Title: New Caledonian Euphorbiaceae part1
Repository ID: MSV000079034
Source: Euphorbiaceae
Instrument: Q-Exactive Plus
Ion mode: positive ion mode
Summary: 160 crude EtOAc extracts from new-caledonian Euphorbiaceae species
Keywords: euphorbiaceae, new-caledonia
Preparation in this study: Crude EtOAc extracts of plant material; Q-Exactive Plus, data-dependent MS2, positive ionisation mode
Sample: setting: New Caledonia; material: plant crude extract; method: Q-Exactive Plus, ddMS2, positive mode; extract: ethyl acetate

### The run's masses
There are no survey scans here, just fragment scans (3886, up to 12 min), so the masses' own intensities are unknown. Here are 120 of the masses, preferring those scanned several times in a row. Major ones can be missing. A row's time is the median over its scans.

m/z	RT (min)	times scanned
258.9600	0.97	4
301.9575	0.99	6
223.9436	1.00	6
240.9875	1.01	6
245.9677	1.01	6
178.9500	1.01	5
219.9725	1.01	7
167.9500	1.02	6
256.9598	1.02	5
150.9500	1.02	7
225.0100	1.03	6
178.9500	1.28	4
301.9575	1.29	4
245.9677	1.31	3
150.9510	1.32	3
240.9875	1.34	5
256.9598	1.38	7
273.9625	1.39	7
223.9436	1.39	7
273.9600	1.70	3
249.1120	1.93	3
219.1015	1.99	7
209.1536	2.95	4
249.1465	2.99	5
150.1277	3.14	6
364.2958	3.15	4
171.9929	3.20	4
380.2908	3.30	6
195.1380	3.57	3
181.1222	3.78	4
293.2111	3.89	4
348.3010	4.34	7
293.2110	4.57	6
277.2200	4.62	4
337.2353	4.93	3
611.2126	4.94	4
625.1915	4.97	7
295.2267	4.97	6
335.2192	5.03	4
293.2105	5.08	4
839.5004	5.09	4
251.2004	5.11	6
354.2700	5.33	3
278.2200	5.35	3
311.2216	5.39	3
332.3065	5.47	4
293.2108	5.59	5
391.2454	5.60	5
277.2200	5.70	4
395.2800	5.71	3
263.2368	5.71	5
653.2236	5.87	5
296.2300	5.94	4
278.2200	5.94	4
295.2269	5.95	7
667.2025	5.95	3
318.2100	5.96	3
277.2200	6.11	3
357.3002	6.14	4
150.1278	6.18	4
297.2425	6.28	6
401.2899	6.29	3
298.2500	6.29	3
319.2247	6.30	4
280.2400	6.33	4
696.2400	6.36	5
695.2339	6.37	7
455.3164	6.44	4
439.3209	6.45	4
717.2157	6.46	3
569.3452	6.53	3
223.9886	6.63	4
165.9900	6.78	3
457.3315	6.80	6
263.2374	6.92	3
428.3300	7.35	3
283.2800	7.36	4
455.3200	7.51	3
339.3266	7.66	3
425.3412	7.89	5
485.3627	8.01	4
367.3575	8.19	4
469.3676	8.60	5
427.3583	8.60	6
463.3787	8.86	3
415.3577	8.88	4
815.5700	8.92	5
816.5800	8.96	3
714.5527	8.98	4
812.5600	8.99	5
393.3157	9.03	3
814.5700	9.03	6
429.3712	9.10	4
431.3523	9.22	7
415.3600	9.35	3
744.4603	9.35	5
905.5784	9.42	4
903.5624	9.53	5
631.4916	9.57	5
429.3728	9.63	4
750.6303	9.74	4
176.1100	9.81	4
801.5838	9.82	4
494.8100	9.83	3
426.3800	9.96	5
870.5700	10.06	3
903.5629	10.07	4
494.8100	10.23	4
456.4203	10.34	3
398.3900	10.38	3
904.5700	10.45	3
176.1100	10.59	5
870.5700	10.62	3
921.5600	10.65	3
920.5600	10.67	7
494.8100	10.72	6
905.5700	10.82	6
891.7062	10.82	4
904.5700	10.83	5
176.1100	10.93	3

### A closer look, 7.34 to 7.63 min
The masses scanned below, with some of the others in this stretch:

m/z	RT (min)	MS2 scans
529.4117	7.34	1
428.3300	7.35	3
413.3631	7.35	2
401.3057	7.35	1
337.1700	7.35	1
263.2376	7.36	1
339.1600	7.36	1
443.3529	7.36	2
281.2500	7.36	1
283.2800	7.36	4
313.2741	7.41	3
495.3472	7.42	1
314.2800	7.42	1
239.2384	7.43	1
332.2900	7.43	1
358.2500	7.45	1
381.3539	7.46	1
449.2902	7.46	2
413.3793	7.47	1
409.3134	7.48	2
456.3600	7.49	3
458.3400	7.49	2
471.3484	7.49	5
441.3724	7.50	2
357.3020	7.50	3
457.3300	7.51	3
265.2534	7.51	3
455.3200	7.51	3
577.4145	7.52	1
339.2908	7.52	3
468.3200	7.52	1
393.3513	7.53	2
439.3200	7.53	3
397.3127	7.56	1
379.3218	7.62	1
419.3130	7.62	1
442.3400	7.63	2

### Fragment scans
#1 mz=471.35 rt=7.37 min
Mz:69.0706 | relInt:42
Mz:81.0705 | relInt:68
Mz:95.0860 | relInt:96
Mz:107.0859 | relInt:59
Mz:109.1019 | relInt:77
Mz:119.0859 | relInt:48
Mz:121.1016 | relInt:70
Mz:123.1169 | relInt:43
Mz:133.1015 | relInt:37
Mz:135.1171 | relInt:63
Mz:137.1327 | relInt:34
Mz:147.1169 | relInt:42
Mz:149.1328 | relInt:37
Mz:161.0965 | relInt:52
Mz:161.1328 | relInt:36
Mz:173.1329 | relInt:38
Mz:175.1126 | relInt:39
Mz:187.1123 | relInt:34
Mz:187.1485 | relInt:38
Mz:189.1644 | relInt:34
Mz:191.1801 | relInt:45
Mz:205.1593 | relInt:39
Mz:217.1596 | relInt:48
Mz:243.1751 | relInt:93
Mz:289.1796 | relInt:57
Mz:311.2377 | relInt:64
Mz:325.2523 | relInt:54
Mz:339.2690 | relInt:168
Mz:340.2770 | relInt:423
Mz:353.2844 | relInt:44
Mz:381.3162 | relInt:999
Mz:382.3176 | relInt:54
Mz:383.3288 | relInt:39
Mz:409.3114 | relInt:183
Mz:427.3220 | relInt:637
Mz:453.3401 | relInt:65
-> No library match. Formula: undetermined. Small ions: 109.1019 C8H13+, 107.0859 C8H11+, 95.0860 C7H11+, 81.0705 C6H9+.

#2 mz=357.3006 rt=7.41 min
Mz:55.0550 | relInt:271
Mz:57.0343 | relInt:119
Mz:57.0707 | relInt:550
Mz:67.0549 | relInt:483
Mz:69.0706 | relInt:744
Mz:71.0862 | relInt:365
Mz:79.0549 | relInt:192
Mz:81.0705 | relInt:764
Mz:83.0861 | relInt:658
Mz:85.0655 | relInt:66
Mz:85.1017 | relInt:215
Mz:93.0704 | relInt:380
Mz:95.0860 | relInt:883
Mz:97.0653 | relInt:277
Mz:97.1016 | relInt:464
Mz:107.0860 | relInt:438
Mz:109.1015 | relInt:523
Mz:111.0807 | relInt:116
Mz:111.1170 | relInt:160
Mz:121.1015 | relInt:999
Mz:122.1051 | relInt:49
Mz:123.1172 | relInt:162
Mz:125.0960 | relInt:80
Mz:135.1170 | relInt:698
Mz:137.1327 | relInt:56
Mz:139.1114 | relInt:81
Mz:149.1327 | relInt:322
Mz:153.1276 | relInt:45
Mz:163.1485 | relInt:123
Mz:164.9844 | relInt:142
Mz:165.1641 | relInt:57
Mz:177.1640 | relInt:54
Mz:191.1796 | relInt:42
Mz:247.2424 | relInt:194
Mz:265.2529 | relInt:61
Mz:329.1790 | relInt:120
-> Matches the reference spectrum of MG 18:1: C21H40O4, ion [M+H]+. The chain is known only by its carbons and double bonds. Class: monoacylglycerol.
Peak formulas, by exact mass:
- 265.2529 = C18H33O+ (loss of C3H8O3)
- 247.2424 = C18H31+
- 191.1796 = C14H23+
- 177.1640 = C13H21+
- 165.1641 = C12H21+
- 163.1485 = C12H19+
- 153.1276 = C10H17O+
- 149.1327 = C11H17+
- 139.1114 = C9H15O+
- 137.1327 = C10H17+
- 125.0960 = C8H13O+
- 111.1170 = C8H15+
- 111.0807 = C7H11O+
- 109.1015 = C8H13+
- 107.0860 = C8H11+
- 97.1016 = C7H13+
- 97.0653 = C6H9O+
- 95.0860 = C7H11+
- 93.0704 = C7H9+
- 85.1017 = C6H13+
- 85.0655 = C5H9O+
- 83.0861 = C6H11+
- 81.0705 = C6H9+
- 79.0549 = C6H7+
- 71.0862 = C5H11+
- 69.0706 = C5H9+
- 67.0549 = C5H7+
- 57.0707 = C4H9+
- 57.0343 = C3H5O+
- 55.0550 = C4H7+

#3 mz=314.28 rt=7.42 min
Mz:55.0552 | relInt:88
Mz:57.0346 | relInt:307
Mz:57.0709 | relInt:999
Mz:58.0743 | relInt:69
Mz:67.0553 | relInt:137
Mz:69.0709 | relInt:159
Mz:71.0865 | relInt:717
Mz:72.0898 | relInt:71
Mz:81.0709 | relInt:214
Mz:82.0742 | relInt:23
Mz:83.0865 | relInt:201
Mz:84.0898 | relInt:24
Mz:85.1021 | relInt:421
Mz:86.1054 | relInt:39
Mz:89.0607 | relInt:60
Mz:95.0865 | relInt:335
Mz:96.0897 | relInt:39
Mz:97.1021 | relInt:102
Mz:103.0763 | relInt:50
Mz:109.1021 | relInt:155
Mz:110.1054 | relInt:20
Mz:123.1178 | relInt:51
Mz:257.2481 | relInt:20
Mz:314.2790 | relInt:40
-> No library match. Formula: undetermined. Small ions: 109.1021 C8H13+, 103.0763 C5H11O2+.

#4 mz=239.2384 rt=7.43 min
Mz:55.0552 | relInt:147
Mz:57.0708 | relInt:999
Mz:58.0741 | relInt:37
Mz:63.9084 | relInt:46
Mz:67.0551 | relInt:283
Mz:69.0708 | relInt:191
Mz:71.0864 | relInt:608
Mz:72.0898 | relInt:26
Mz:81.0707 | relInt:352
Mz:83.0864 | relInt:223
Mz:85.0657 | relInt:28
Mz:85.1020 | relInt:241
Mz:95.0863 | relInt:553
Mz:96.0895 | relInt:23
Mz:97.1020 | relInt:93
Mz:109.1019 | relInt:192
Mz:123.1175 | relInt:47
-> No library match. Formula: undetermined. Small ions: 109.1019 C8H13+, 97.1020 C7H13+, 95.0863 C7H11+, 85.1020 C6H13+, 83.0864 C6H11+, 81.0707 C6H9+.

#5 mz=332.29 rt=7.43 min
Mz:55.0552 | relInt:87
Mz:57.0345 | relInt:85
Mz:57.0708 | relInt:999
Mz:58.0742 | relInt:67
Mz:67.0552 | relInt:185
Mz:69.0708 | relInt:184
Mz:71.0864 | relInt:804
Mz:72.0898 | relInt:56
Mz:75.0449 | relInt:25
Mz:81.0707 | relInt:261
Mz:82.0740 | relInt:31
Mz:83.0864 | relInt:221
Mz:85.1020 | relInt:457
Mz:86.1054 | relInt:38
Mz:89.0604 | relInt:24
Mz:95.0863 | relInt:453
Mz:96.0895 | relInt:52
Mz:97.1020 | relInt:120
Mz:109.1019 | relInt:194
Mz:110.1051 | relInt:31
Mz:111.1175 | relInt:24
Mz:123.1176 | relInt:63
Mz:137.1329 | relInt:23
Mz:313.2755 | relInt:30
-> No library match. Formula: undetermined. Small ions: 109.1019 C8H13+, 97.1020 C7H13+, 95.0863 C7H11+, 85.1020 C6H13+, 83.0864 C6H11+, 81.0707 C6H9+.

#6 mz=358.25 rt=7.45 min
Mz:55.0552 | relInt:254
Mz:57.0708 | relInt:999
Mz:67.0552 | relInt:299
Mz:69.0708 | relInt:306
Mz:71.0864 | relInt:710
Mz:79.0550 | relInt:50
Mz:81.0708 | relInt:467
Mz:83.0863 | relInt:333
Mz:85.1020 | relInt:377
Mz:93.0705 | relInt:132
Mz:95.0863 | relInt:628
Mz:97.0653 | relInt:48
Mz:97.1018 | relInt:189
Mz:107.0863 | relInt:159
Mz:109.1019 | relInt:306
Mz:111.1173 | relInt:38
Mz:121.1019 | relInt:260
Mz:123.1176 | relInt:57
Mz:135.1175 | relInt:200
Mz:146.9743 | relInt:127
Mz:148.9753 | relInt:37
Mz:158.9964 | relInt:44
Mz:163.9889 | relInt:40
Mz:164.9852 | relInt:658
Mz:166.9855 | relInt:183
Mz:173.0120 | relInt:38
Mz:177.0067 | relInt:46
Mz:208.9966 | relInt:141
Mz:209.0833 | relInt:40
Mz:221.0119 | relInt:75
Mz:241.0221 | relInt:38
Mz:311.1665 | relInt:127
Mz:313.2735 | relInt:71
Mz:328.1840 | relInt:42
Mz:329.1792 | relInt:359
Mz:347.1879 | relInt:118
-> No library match. Formula: undetermined. Small ions: 109.1019 C8H13+, 107.0863 C8H11+, 97.1018 C7H13+, 95.0863 C7H11+, 93.0705 C7H9+, 85.1020 C6H13+, 83.0863 C6H11+, 81.0708 C6H9+, 79.0550 C6H7+.

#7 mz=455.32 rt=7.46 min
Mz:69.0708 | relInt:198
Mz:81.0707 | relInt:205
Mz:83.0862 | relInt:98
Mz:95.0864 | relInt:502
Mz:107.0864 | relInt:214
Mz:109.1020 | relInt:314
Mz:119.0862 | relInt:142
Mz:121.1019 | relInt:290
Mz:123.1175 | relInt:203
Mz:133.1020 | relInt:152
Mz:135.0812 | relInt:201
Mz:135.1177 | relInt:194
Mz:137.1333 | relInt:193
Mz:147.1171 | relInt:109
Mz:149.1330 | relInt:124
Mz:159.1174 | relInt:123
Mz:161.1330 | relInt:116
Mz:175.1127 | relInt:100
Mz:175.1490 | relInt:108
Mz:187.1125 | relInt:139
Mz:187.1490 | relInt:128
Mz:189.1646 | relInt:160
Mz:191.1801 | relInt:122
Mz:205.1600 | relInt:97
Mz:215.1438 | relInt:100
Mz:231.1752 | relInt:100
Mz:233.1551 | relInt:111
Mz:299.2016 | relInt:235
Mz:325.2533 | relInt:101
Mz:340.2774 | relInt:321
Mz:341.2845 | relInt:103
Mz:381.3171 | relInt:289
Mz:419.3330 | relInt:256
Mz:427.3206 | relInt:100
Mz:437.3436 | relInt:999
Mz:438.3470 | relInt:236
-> Best ion formula, uncertain: C25H44NO6+. The selected precursor is its M+1 isotope peak. Confidence 0.59.

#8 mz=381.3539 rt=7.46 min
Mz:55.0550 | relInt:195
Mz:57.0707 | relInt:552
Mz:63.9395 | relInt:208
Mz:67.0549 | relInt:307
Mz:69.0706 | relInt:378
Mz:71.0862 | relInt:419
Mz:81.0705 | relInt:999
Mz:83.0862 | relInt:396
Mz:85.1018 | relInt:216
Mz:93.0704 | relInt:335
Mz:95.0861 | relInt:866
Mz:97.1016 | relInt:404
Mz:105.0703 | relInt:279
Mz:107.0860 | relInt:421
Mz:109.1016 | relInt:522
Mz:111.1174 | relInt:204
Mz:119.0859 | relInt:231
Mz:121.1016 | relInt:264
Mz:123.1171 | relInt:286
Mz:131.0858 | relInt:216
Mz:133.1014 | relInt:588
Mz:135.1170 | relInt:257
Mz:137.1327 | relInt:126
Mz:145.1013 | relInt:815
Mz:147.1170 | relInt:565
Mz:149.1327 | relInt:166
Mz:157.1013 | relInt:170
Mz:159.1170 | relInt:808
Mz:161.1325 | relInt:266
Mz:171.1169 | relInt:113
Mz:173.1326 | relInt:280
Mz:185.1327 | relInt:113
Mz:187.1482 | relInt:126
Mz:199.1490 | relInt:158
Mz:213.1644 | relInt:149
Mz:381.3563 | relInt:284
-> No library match. Formula: undetermined. Small ions: 173.1326 C13H17+, 171.1169 C13H15+, 161.1325 C12H17+, 159.1170 C12H15+, 157.1013 C12H13+, 149.1327 C11H17+, 145.1013 C11H13+, 137.1327 C10H17+, 131.0858 C10H11+, 119.0859 C9H11+, 111.1174 C8H15+, 109.1016 C8H13+, 107.0860 C8H11+, 105.0703 C8H9+, 97.1016 C7H13+, 95.0861 C7H11+, 93.0704 C7H9+, 85.1018 C6H13+, 83.0862 C6H11+, 81.0705 C6H9+, 71.0862 C5H11+, 69.0706 C5H9+, 67.0549 C5H7+, 57.0707 C4H9+, 55.0550 C4H7+.

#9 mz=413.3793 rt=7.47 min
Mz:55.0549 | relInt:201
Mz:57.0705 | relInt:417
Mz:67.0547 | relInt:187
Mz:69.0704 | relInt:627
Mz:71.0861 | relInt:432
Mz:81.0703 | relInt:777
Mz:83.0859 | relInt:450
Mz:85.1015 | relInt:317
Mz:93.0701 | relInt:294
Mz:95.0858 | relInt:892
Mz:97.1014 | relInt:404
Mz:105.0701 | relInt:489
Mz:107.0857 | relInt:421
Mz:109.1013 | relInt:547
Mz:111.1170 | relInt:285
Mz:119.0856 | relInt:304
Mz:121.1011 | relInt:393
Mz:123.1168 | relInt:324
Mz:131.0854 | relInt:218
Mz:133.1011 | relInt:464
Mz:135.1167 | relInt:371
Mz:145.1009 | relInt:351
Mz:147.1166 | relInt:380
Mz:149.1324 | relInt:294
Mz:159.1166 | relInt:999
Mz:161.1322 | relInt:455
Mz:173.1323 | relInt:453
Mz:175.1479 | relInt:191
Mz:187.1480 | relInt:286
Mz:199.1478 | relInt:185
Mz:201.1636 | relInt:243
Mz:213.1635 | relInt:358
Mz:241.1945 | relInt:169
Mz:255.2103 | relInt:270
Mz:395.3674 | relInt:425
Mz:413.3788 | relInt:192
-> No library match. Formula: undetermined. Small ions: 173.1323 C13H17+, 161.1322 C12H17+, 159.1166 C12H15+, 149.1324 C11H17+, 145.1009 C11H13+, 131.0854 C10H11+, 119.0856 C9H11+, 111.1170 C8H15+, 109.1013 C8H13+, 107.0857 C8H11+, 105.0701 C8H9+, 97.1014 C7H13+, 95.0858 C7H11+, 93.0701 C7H9+, 85.1015 C6H13+, 83.0859 C6H11+, 81.0703 C6H9+, 71.0861 C5H11+, 69.0704 C5H9+, 67.0547 C5H7+, 57.0705 C4H9+, 55.0549 C4H7+.

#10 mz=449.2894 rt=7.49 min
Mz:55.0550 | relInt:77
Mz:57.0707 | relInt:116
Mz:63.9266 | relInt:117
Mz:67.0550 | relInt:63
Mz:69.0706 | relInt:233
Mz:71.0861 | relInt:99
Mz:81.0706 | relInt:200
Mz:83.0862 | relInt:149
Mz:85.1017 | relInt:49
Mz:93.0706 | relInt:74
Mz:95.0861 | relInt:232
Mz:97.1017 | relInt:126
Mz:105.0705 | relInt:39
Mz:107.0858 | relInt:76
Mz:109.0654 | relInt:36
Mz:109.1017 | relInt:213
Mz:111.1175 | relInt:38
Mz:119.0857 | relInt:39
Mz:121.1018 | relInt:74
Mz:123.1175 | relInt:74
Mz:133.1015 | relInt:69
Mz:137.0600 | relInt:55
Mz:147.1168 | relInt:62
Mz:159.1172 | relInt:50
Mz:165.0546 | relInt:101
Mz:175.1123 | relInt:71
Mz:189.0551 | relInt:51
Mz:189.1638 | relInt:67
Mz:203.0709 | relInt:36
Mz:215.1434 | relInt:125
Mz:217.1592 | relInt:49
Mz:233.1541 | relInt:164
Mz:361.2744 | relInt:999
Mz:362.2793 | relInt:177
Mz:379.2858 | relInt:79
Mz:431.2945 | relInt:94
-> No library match. Formula: undetermined. Small ions: 159.1172 C12H15+, 109.1017 C8H13+, 107.0858 C8H11+, 97.1017 C7H13+, 95.0861 C7H11+, 93.0706 C7H9+, 83.0862 C6H11+, 81.0706 C6H9+, 71.0861 C5H11+, 69.0706 C5H9+, 67.0550 C5H7+, 57.0707 C4H9+, 55.0550 C4H7+.

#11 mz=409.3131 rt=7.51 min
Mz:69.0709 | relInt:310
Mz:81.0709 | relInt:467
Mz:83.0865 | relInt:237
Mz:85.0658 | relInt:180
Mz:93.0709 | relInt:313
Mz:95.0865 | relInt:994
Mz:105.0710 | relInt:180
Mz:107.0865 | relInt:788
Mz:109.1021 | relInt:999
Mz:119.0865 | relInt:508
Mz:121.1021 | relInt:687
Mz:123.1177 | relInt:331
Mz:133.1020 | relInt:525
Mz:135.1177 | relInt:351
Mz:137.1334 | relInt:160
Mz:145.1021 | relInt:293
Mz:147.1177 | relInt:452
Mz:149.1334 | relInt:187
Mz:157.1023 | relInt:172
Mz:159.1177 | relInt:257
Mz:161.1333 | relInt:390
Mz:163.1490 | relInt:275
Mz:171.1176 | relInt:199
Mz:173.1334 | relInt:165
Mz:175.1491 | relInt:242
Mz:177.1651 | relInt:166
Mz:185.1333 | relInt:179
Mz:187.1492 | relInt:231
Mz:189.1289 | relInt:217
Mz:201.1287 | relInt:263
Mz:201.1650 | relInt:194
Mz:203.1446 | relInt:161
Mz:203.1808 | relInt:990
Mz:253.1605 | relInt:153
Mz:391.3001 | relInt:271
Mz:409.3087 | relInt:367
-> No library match. Formula: undetermined. Small ions: 173.1334 C13H17+, 171.1176 C13H15+, 163.1490 C12H19+, 161.1333 C12H17+, 159.1177 C12H15+, 149.1334 C11H17+, 145.1021 C11H13+, 137.1334 C10H17+, 119.0865 C9H11+.

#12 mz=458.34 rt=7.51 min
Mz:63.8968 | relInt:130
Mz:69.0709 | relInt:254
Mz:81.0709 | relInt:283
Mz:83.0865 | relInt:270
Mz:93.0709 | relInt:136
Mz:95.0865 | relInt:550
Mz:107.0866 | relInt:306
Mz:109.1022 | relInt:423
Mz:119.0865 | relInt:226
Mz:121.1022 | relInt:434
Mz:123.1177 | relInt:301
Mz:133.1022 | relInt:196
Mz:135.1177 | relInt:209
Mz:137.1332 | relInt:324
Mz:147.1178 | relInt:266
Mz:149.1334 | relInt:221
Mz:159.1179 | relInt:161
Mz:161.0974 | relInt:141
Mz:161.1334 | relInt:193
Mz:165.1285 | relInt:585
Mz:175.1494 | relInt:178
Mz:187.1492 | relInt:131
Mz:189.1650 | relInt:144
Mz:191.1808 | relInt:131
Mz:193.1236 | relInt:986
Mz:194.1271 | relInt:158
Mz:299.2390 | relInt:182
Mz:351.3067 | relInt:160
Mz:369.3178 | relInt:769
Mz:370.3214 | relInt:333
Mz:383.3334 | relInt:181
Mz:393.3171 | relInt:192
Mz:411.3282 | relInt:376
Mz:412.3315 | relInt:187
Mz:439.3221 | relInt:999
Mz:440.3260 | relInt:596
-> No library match. Formula: undetermined. Small ions: 161.1334 C12H17+, 149.1334 C11H17+, 137.1332 C10H17+, 119.0865 C9H11+.

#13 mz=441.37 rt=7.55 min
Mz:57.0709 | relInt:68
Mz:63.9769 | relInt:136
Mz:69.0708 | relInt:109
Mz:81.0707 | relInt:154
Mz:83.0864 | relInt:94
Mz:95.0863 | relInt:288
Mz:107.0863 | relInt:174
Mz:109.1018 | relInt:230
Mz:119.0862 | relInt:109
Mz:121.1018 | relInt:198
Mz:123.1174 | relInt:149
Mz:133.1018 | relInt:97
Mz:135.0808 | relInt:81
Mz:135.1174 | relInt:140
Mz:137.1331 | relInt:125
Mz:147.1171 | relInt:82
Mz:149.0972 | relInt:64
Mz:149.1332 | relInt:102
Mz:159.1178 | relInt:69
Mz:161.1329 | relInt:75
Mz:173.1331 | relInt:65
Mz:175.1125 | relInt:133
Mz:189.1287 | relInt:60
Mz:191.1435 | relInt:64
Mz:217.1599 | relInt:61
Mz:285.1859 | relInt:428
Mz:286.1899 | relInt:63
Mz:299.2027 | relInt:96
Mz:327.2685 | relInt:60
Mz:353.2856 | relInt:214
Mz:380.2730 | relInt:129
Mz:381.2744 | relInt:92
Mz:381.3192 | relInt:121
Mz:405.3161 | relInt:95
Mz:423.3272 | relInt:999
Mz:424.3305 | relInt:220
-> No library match. Formula: undetermined. Small ions: 173.1331 C13H17+, 161.1329 C12H17+, 159.1178 C12H15+, 149.1332 C11H17+, 137.1331 C10H17+, 135.0808 C9H11O+, 119.0862 C9H11+, 109.1018 C8H13+, 107.0863 C8H11+, 95.0863 C7H11+, 83.0864 C6H11+, 81.0707 C6H9+.

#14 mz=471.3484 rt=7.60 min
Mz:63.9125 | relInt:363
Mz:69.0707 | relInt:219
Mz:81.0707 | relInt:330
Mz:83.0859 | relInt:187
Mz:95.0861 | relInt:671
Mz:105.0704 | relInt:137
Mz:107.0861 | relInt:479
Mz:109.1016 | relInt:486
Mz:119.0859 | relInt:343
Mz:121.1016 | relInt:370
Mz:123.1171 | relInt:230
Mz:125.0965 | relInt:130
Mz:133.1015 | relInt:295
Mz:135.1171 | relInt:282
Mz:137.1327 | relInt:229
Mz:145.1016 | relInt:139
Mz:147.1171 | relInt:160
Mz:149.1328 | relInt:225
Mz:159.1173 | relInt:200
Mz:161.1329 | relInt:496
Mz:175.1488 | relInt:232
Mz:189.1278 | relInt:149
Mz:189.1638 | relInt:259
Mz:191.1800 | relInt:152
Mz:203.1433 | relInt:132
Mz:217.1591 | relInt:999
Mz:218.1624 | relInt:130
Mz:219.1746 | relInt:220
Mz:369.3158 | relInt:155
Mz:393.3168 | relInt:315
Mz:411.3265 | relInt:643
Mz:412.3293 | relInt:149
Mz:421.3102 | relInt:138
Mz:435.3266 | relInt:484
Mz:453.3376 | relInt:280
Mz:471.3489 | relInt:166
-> Level 3: C30H46O4 | [M+H]+ | CC(=CCCC(CO)C1CCC2(C)C3=C(CCC12C)C1(C)CCC(=O)C(C)(C)C1CC3)C(=O)O or isomer Ambiguous: Enoxolone (CC1(C(=O)O)CCC2(C)CCC3(C)C(=C2C1)CC(=O)C1C2(C)CCC(O)C(C)(C)C2CCC13C) fits too. Belongs to Lipids and lipid-like molecules > Prenol lipids.
Peak formulas, by exact mass:
- 471.3489 = precursor
- 453.3376 = C30H45O3+ (loss of H2O)
- 435.3266 = C30H43O2+ (loss of 2 H2O)
- 219.1746 = C15H23O+
- 217.1591 = C15H21O+
- 203.1433 = C14H19O+
- 189.1638 = C14H21+
- 175.1488 = C13H19+
- 161.1329 = C12H17+
- 159.1173 = C12H15+
- 149.1328 = C11H17+
- 145.1016 = C11H13+
- 119.0859 = C9H11+
- 109.1016 = C8H13+
- 107.0861 = C8H11+
- 105.0704 = C8H9+
- 95.0861 = C7H11+
- 81.0707 = C6H9+

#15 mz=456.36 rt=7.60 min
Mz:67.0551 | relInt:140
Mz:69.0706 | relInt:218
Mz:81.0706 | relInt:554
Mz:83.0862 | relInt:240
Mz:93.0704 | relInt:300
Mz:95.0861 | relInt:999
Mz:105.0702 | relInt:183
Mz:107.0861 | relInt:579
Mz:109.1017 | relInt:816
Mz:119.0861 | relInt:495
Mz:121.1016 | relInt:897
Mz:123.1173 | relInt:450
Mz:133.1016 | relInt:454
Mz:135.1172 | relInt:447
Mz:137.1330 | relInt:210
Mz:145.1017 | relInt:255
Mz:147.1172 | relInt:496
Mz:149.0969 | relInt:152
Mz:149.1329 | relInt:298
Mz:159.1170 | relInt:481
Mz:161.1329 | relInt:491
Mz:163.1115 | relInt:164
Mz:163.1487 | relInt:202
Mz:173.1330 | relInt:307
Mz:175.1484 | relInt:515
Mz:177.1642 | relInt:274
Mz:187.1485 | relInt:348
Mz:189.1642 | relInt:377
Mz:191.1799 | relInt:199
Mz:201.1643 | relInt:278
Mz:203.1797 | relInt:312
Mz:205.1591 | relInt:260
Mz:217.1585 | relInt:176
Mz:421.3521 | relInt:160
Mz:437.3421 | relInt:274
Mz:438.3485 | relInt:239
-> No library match. Formula: undetermined. Small ions: 173.1330 C13H17+, 163.1487 C12H19+, 161.1329 C12H17+, 159.1170 C12H15+, 149.1329 C11H17+, 149.0969 C10H13O+, 145.1017 C11H13+, 137.1330 C10H17+, 119.0861 C9H11+, 109.1017 C8H13+, 107.0861 C8H11+, 105.0702 C8H9+, 95.0861 C7H11+, 93.0704 C7H9+, 83.0862 C6H11+, 81.0706 C6H9+, 69.0706 C5H9+.

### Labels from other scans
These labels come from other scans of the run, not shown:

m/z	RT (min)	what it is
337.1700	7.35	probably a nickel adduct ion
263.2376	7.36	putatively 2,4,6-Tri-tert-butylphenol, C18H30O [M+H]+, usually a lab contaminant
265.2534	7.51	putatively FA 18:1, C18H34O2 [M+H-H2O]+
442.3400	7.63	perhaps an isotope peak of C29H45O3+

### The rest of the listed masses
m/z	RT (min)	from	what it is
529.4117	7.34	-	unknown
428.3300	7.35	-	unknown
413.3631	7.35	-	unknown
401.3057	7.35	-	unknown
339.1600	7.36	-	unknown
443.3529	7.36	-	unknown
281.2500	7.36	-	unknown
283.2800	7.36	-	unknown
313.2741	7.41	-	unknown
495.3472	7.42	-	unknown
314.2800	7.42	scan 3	unknown
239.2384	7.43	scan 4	unknown
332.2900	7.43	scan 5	unknown
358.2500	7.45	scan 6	unknown
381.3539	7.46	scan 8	unknown
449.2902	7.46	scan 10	unknown
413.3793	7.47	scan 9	unknown
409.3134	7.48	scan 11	unknown
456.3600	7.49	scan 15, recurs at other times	unknown (perhaps background, or a peak's tail)
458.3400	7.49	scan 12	unknown
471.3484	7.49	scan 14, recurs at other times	tentatively CC(=CCCC(CO)C1CCC2(C)C3=C(CCC12C)C1(C)CCC(=O)C(C)(C)C1CC3)C(=O)O or an isomer, C30H46O4 [M+H]+ (perhaps background, or a peak's tail)
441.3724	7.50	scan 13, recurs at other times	unknown (perhaps background, or a peak's tail)
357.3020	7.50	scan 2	putatively MG 18:1, C21H40O4 [M+H]+
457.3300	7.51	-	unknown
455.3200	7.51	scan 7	perhaps an isotope peak of C25H44NO6+
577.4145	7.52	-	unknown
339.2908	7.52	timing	probably [M+H-H2O]+ of the molecule that gives 357.3020 (putatively MG 18:1)
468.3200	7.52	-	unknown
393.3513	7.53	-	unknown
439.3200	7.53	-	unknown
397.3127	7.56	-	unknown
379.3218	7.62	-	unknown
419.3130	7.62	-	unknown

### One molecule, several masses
- At 7.50 min, 2 masses probably come from one molecule, putatively MG 18:1 (C21H40O4): 357.3020 [M+H]+ and 339.2908 [M+H-H2O]+.